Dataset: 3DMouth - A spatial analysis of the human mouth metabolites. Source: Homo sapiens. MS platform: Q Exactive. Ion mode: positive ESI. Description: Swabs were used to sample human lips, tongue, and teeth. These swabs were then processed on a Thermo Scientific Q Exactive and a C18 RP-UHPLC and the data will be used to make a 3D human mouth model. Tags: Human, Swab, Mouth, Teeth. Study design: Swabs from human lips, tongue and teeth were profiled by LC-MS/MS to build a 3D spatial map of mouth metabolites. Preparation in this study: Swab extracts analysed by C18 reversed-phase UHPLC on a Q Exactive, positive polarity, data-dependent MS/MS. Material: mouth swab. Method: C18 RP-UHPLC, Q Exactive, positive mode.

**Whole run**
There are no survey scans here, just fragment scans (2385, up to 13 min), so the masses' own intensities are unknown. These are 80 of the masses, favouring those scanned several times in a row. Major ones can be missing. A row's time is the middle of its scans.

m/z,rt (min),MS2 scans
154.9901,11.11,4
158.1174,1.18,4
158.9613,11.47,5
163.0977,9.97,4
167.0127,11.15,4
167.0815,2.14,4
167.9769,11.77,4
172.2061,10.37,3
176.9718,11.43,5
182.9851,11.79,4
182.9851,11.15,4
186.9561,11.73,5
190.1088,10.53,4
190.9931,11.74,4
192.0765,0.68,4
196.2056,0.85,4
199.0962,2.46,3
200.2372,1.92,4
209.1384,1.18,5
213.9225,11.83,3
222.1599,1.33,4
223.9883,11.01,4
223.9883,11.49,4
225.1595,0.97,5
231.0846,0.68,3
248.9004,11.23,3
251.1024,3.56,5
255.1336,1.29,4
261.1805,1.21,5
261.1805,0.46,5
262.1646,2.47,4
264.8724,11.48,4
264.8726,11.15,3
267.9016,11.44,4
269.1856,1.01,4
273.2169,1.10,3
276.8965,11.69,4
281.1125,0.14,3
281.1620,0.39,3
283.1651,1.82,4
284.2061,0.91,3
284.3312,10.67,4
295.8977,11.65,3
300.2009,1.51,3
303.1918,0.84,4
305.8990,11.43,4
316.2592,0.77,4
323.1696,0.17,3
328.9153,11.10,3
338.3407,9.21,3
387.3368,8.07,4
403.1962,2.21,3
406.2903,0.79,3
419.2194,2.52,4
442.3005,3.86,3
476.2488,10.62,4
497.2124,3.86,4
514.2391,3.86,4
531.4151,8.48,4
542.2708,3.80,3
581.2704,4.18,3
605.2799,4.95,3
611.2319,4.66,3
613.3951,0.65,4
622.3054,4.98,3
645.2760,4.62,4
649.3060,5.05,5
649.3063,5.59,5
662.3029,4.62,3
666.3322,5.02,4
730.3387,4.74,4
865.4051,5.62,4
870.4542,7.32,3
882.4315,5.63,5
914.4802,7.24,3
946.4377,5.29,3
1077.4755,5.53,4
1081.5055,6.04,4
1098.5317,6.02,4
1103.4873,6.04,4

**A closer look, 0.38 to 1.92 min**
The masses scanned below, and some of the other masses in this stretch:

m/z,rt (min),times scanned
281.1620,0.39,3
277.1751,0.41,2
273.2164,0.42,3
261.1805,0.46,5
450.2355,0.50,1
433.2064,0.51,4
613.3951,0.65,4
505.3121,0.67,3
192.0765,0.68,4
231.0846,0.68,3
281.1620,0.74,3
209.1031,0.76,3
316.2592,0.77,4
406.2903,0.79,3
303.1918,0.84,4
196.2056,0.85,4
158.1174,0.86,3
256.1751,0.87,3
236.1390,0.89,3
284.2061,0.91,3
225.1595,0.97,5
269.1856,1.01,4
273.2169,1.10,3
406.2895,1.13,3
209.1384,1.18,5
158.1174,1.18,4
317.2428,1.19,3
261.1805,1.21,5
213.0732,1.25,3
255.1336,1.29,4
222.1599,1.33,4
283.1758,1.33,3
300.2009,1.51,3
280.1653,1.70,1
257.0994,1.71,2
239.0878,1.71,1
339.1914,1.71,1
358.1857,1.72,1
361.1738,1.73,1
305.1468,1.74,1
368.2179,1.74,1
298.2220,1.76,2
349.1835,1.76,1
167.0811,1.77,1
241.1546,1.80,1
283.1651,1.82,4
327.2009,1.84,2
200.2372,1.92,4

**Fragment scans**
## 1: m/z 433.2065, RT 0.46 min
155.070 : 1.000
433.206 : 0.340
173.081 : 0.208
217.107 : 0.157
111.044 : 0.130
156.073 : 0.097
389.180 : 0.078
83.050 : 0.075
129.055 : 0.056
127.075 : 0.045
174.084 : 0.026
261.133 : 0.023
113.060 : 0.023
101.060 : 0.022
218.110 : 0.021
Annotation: [M+H]+ of C20H32O10; best candidate, uncertain: 1,4,7,14,17,20-hexaoxacyclohexacosane-8,13,21,26-tetrone, O=C1CCCCC(=O)OCCOCCOC(=O)CCCCC(=O)OCCOCCO1. Likely class: Carboxylic acids and derivatives.
Chance of each structure for C20H32O10 [M+H]+: 1,4,7,14,17,20-hexaoxacyclohexacosane-8,13,21,26-tetrone, O=C1CCCCC(=O)OCCOCCOC(=O)CCCCC(=O)OCCOCCO1, p=0.67 | something else, p=0.33
Assigned peaks: 433.206 = C20H33O10+ precursor | 389.180 = C18H29O9+ | 217.107 = C10H17O5+ | 173.081 = C8H13O4+ | 129.055 = C6H9O3+ | 127.075 = C7H11O2+ | 111.044 = C6H7O2+ | 83.050 = C5H7O+

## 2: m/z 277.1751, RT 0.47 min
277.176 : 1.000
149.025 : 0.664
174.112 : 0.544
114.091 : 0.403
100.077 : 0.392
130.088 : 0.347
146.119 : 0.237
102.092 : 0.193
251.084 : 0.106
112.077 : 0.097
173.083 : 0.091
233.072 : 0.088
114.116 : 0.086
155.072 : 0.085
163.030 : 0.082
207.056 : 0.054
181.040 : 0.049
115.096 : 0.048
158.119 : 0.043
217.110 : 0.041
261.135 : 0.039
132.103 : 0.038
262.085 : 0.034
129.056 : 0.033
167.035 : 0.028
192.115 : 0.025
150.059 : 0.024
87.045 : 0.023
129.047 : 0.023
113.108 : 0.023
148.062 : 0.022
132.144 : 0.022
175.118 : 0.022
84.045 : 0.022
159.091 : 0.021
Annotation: Ion C12H25N2O5+, likely [M+H]+ of C12H24N2O5; structure open. Likely class: Oxazinanes. This scan alone may not settle the call.
Chance of each structure for C12H24N2O5 [M+H]+: [O-][N+]1(CCOCC[N+]2([O-])CCOCC2)CCOCC1 (in silico), p=0.12 | 4-[2-(2-morpholin-4-yloxyethoxy)ethoxy]morpholine, C(CON1CCOCC1)OCCON1CCOCC1, p=0.03 | something else, p=0.85
Assigned peaks: 277.176 = C12H25N2O5+ precursor | 217.110 = C10H17O5+ | 174.112 = C8H16NO3+ | 173.083 = C8H13O4+ | 158.119 = C8H16NO2+ | 149.025 = C8H5O3+ | 146.119 = C7H16NO2+ | 132.103 = C6H14NO2+ | 130.088 = C6H12NO2+ | 129.056 = C6H9O3+ | 114.091 = C6H12NO+ | 112.077 = C6H10NO+ | 102.092 = C5H12NO+ | 100.077 = C5H10NO+

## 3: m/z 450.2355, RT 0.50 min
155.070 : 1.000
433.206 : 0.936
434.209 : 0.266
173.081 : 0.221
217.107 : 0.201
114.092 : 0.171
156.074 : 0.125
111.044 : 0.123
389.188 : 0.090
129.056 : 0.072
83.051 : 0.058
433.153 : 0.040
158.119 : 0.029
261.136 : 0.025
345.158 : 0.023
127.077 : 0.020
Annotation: [M+NH4]+ of C20H32O10, probably 1,4,7,14,17,20-hexaoxacyclohexacosane-8,13,21,26-tetrone, O=C1CCCCC(=O)OCCOCCOC(=O)CCCCC(=O)OCCOCCO1. Likely class: Carboxylic acids and derivatives.
Chance of each structure for C20H32O10 [M+NH4]+: 1,4,7,14,17,20-hexaoxacyclohexacosane-8,13,21,26-tetrone, O=C1CCCCC(=O)OCCOCCOC(=O)CCCCC(=O)OCCOCCO1, p=0.73 | something else, p=0.27
Assigned peaks: 433.206 = C20H33O10+ | 217.107 = C10H17O5+ | 173.081 = C8H13O4+ | 129.056 = C6H9O3+ | 111.044 = C6H7O2+ | 83.051 = C5H7O+

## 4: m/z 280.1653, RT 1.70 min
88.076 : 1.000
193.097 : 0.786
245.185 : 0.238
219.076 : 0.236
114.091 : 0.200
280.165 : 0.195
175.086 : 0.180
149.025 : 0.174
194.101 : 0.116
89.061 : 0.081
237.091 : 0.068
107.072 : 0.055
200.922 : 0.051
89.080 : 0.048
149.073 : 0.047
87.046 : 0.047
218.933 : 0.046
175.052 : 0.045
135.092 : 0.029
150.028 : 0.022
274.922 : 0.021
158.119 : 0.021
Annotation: Best ion formula, uncertain: C14H22N3O3+.
Assigned peaks: 280.165 = C14H22N3O3+ precursor | 193.097 = C10H13N2O2+ | 175.086 = C10H11N2O+ | 149.073 = C8H9N2O+ | 149.025 = C8H5O3+ | 114.091 = C6H12NO+ | 107.072 = C4H11O3+ | 88.076 = C4H10NO+ | 87.046 = C4H7O2+

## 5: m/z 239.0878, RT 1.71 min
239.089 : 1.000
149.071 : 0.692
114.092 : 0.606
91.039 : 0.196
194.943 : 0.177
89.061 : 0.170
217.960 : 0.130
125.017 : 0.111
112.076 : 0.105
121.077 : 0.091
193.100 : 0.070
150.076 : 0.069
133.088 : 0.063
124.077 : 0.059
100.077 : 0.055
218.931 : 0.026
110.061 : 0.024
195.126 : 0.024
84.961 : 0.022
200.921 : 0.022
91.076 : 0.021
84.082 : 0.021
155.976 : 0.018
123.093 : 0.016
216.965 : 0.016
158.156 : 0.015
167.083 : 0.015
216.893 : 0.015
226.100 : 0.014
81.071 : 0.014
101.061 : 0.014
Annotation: Best ion formula, uncertain: C10H16NaO5+. This ion alone may not settle the call. Much of the strong signal is not assigned to this ion.

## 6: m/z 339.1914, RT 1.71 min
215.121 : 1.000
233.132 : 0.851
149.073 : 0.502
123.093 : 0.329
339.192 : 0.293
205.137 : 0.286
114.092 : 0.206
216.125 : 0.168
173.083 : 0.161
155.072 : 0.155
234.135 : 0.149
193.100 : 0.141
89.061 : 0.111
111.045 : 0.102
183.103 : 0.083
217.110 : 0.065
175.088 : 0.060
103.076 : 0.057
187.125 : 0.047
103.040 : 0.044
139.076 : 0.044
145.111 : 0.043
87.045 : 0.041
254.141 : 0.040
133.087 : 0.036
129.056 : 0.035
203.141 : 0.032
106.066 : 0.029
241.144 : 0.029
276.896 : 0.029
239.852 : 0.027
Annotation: Ion C17H27N2O5+, likely [M+H]+ of C17H26N2O5; structure open.
Assigned peaks: 339.192 = C17H27N2O5+ precursor | 233.132 = C13H17N2O2+ | 205.137 = C12H17N2O+ | 187.125 = C12H15N2+ | 183.103 = C10H15O3+ | 175.088 = C10H11N2O+ | 173.083 = C8H13O4+ | 149.073 = C8H9N2O+ | 139.076 = C8H11O2+ | 123.093 = C7H11N2+ | 114.092 = C6H12NO+ | 111.045 = C6H7O2+ | 103.076 = C5H11O2+ | 103.040 = C4H7O3+ | 87.045 = C4H7O2+

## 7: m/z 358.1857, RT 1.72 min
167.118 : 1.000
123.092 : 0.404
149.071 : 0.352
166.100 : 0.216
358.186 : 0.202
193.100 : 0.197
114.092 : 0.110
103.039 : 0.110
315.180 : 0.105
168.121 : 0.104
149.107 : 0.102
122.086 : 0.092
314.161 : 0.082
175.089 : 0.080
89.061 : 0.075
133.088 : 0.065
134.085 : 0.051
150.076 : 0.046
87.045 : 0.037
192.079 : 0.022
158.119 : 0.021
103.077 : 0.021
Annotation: Ion C18H24N5O3+, likely [M+H]+ of C18H23N5O3; structure open.
Assigned peaks: 358.186 = C18H24N5O3+ precursor | 315.180 = C17H23N4O2+ | 314.161 = C16H20N5O2+ | 175.089 = C10H11N2O+ | 167.118 = C9H15N2O+ | 149.107 = C9H13N2+ | 149.071 = C8H9N2O+ | 123.092 = C7H11N2+ | 114.092 = C6H12NO+ | 103.039 = C4H7O3+

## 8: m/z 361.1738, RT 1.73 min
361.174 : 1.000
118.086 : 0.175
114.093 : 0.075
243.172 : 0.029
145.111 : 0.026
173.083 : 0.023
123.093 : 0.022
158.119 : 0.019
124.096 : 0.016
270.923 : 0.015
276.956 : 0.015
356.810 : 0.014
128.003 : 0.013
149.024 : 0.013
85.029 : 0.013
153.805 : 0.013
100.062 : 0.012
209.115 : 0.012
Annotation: Comes out with scan 6, and together they fit one molecule, C17H26N2O5, as [M+H]+ there and [M+Na]+ here. The ion is then C17H26N2NaO5+.
Assigned peaks: 361.174 = C17H26N2NaO5+ precursor | 173.083 = C8H13O4+ | 158.119 = C8H16NO2+ | 149.024 = C8H5O3+ | 123.093 = C7H11N2+ | 118.086 = C5H12NO2+ | 114.093 = C6H12NO+ | 85.029 = C4H5O2+

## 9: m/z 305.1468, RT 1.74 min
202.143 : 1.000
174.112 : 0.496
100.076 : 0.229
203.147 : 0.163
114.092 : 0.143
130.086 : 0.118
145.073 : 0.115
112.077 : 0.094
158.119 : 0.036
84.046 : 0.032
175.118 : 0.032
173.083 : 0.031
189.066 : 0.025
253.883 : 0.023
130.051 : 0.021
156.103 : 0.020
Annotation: Ranked ion formulas (unconfirmed): C11H21N4O6+, score 0.16. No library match.

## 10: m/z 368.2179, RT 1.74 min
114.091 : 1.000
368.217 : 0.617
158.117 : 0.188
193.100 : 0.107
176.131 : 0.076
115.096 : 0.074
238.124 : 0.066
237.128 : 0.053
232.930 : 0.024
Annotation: Ranked ion formulas (unconfirmed): C18H30N3O5+, score 0.23. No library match.

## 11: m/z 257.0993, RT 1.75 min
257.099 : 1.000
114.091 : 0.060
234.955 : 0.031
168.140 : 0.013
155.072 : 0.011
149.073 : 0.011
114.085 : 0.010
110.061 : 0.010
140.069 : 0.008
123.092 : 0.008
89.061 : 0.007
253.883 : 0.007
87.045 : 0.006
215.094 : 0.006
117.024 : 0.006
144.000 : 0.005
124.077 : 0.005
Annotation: Small ions: 89.061 C4H9O2+, 87.045 C4H7O2+. No formula scored well. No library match.

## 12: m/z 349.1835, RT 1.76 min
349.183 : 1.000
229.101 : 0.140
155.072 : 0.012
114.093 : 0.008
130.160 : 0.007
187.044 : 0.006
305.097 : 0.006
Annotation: Composition C14H30NaO8+; not identified further. This ion alone may not settle the call.

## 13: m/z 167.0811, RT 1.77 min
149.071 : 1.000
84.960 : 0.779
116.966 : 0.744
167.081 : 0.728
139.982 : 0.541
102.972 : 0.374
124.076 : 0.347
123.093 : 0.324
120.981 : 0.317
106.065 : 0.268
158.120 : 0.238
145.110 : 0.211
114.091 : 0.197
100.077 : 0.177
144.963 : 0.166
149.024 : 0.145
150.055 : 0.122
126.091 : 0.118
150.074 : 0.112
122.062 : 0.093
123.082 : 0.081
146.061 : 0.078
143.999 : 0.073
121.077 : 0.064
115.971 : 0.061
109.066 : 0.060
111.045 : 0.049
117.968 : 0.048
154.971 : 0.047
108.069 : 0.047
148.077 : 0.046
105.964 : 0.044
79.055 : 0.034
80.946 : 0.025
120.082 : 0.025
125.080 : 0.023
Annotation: Ion C8H11N2O2+, likely [M+H]+ of C8H10N2O2; structure open. Much of the strong signal is not assigned to this ion.

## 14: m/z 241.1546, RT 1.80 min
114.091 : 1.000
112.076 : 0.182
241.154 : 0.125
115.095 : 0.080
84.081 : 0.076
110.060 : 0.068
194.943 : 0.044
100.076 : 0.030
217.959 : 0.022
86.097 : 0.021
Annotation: Ion C12H21N2O3+, likely [M+H]+ of C12H20N2O3; structure open.
Assigned peaks: 241.154 = C12H21N2O3+ precursor | 114.091 = C6H12NO+ | 112.076 = C6H10NO+ | 110.060 = C6H8NO+ | 84.081 = C5H10N+

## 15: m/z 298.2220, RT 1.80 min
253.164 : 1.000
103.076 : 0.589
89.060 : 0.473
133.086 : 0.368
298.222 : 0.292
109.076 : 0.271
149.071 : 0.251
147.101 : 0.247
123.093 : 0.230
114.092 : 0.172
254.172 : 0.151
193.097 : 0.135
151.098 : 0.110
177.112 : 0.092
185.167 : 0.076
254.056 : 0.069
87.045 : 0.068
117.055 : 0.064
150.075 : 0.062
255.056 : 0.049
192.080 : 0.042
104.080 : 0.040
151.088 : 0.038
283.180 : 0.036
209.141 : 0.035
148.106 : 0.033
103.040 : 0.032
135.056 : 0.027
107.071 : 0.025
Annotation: Best ion formula, uncertain: C13H32NO6+.
Assigned peaks: 298.222 = C13H32NO6+ precursor | 253.164 = C11H25O6+ | 151.098 = C6H15O4+ | 147.101 = C7H15O3+ | 133.086 = C6H13O3+ | 117.055 = C5H9O3+ | 103.076 = C5H11O2+ | 89.060 = C4H9O2+ | 87.045 = C4H7O2+

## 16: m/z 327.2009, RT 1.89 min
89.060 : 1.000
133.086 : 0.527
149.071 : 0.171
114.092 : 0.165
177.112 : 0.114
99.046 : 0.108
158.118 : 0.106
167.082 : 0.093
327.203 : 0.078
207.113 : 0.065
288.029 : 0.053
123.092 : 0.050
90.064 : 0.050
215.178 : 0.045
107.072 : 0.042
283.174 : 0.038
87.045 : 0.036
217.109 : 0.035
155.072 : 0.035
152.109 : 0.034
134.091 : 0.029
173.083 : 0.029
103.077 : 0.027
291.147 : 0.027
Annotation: C14H30O8, seen as [M+H]+; assigned to heptaethylene glycol, OCCOCCOCCOCCOCCOCCOCCO. Likely class: Organooxygen compounds.
Chance of each structure for C14H30O8 [M+H]+: heptaethylene glycol, OCCOCCOCCOCCOCCOCCOCCO, p=0.94 | something else, p=0.06
Assigned peaks: 327.203 = C14H31O8+ precursor | 177.112 = C8H17O4+ from *CCOCCOCCOCCO | 133.086 = C6H13O3+ from *CCOCCOCCO | 107.072 = C4H11O3+ from *OCCOCCO | 99.046 = C5H7O2+ | 89.060 = C4H9O2+ from *CCOCCO

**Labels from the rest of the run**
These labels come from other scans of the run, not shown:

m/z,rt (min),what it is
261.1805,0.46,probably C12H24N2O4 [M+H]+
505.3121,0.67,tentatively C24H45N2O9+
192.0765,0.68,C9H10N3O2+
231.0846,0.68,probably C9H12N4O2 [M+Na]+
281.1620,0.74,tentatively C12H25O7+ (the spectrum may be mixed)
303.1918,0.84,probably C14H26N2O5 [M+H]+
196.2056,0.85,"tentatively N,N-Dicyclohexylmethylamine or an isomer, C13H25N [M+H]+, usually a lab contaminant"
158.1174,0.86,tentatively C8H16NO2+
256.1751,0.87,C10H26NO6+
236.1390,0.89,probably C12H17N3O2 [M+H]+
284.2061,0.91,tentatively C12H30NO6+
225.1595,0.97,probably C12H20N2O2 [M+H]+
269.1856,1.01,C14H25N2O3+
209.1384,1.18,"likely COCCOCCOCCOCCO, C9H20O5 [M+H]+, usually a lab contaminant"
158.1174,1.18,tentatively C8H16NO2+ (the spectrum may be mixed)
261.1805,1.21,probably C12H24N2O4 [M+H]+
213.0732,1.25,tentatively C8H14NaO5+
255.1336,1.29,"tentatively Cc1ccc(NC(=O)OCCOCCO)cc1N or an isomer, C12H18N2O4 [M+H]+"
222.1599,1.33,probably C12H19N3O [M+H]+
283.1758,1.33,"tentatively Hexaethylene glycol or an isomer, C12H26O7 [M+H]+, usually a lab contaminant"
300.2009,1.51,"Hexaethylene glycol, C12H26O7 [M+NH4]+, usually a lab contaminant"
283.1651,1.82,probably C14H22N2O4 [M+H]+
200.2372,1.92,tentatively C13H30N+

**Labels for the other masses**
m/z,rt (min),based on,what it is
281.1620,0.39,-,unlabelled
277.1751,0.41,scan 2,probably C12H24N2O5 [M+H]+
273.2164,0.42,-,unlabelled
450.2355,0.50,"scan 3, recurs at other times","likely 1,4,7,14,17,20-hexaoxacyclohexacosane-8,13,21,26-tetrone, C20H32O10 [M+NH4]+, usually a lab contaminant (perhaps background, or a peak's tail)"
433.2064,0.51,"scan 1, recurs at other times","tentatively 1,4,7,14,17,20-hexaoxacyclohexacosane-8,13,21,26-tetrone, C20H32O10 [M+H]+, usually a lab contaminant (perhaps background, or a peak's tail)"
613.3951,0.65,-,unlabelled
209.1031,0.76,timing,probably [M+H]+ of the molecule that gives 231.0846 (C9H12N4O2)
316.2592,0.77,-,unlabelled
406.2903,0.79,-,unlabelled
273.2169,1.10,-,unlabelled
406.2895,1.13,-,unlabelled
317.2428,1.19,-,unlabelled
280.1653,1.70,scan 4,tentatively C14H22N3O3+
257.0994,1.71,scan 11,unlabelled
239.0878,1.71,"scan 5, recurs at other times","tentatively C10H16NaO5+ (the spectrum may be mixed) (perhaps background, or a peak's tail)"
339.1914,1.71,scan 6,probably C17H26N2O5 [M+H]+
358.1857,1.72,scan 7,probably C18H23N5O3 [M+H]+
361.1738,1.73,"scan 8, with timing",probably [M+Na]+ of the molecule that gives 339.1914 (C17H26N2O5)
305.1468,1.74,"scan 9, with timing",probably [M+Na]+ of the molecule that gives 283.1651 (C14H22N2O4)
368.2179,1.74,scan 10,unlabelled
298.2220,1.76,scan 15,tentatively C13H32NO6+
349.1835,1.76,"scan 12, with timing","probably [M+Na]+ of the molecule that gives 327.2009 (heptaethylene glycol), usually a lab contaminant"
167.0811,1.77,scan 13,probably C8H10N2O2 [M+H]+ (the spectrum may be mixed)
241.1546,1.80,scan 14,probably C12H20N2O3 [M+H]+
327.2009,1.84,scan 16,"heptaethylene glycol, C14H30O8 [M+H]+, usually a lab contaminant"

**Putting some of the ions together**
- At 0.68 min, 2 masses probably come from one molecule, C9H12N4O2: 231.0846 [M+Na]+ and 209.1031 [M+H]+.
- At 1.71 min, 2 masses probably come from one molecule, C17H26N2O5: 339.1914 [M+H]+ and 361.1738 [M+Na]+.
- At 1.82 min, 2 masses probably come from one molecule, C14H22N2O4: 283.1651 [M+H]+ and 305.1468 [M+Na]+.
- At 1.84 min, 2 masses probably come from one molecule, heptaethylene glycol (C14H30O8), usually a lab contaminant: 327.2009 [M+H]+ and 349.1835 [M+Na]+.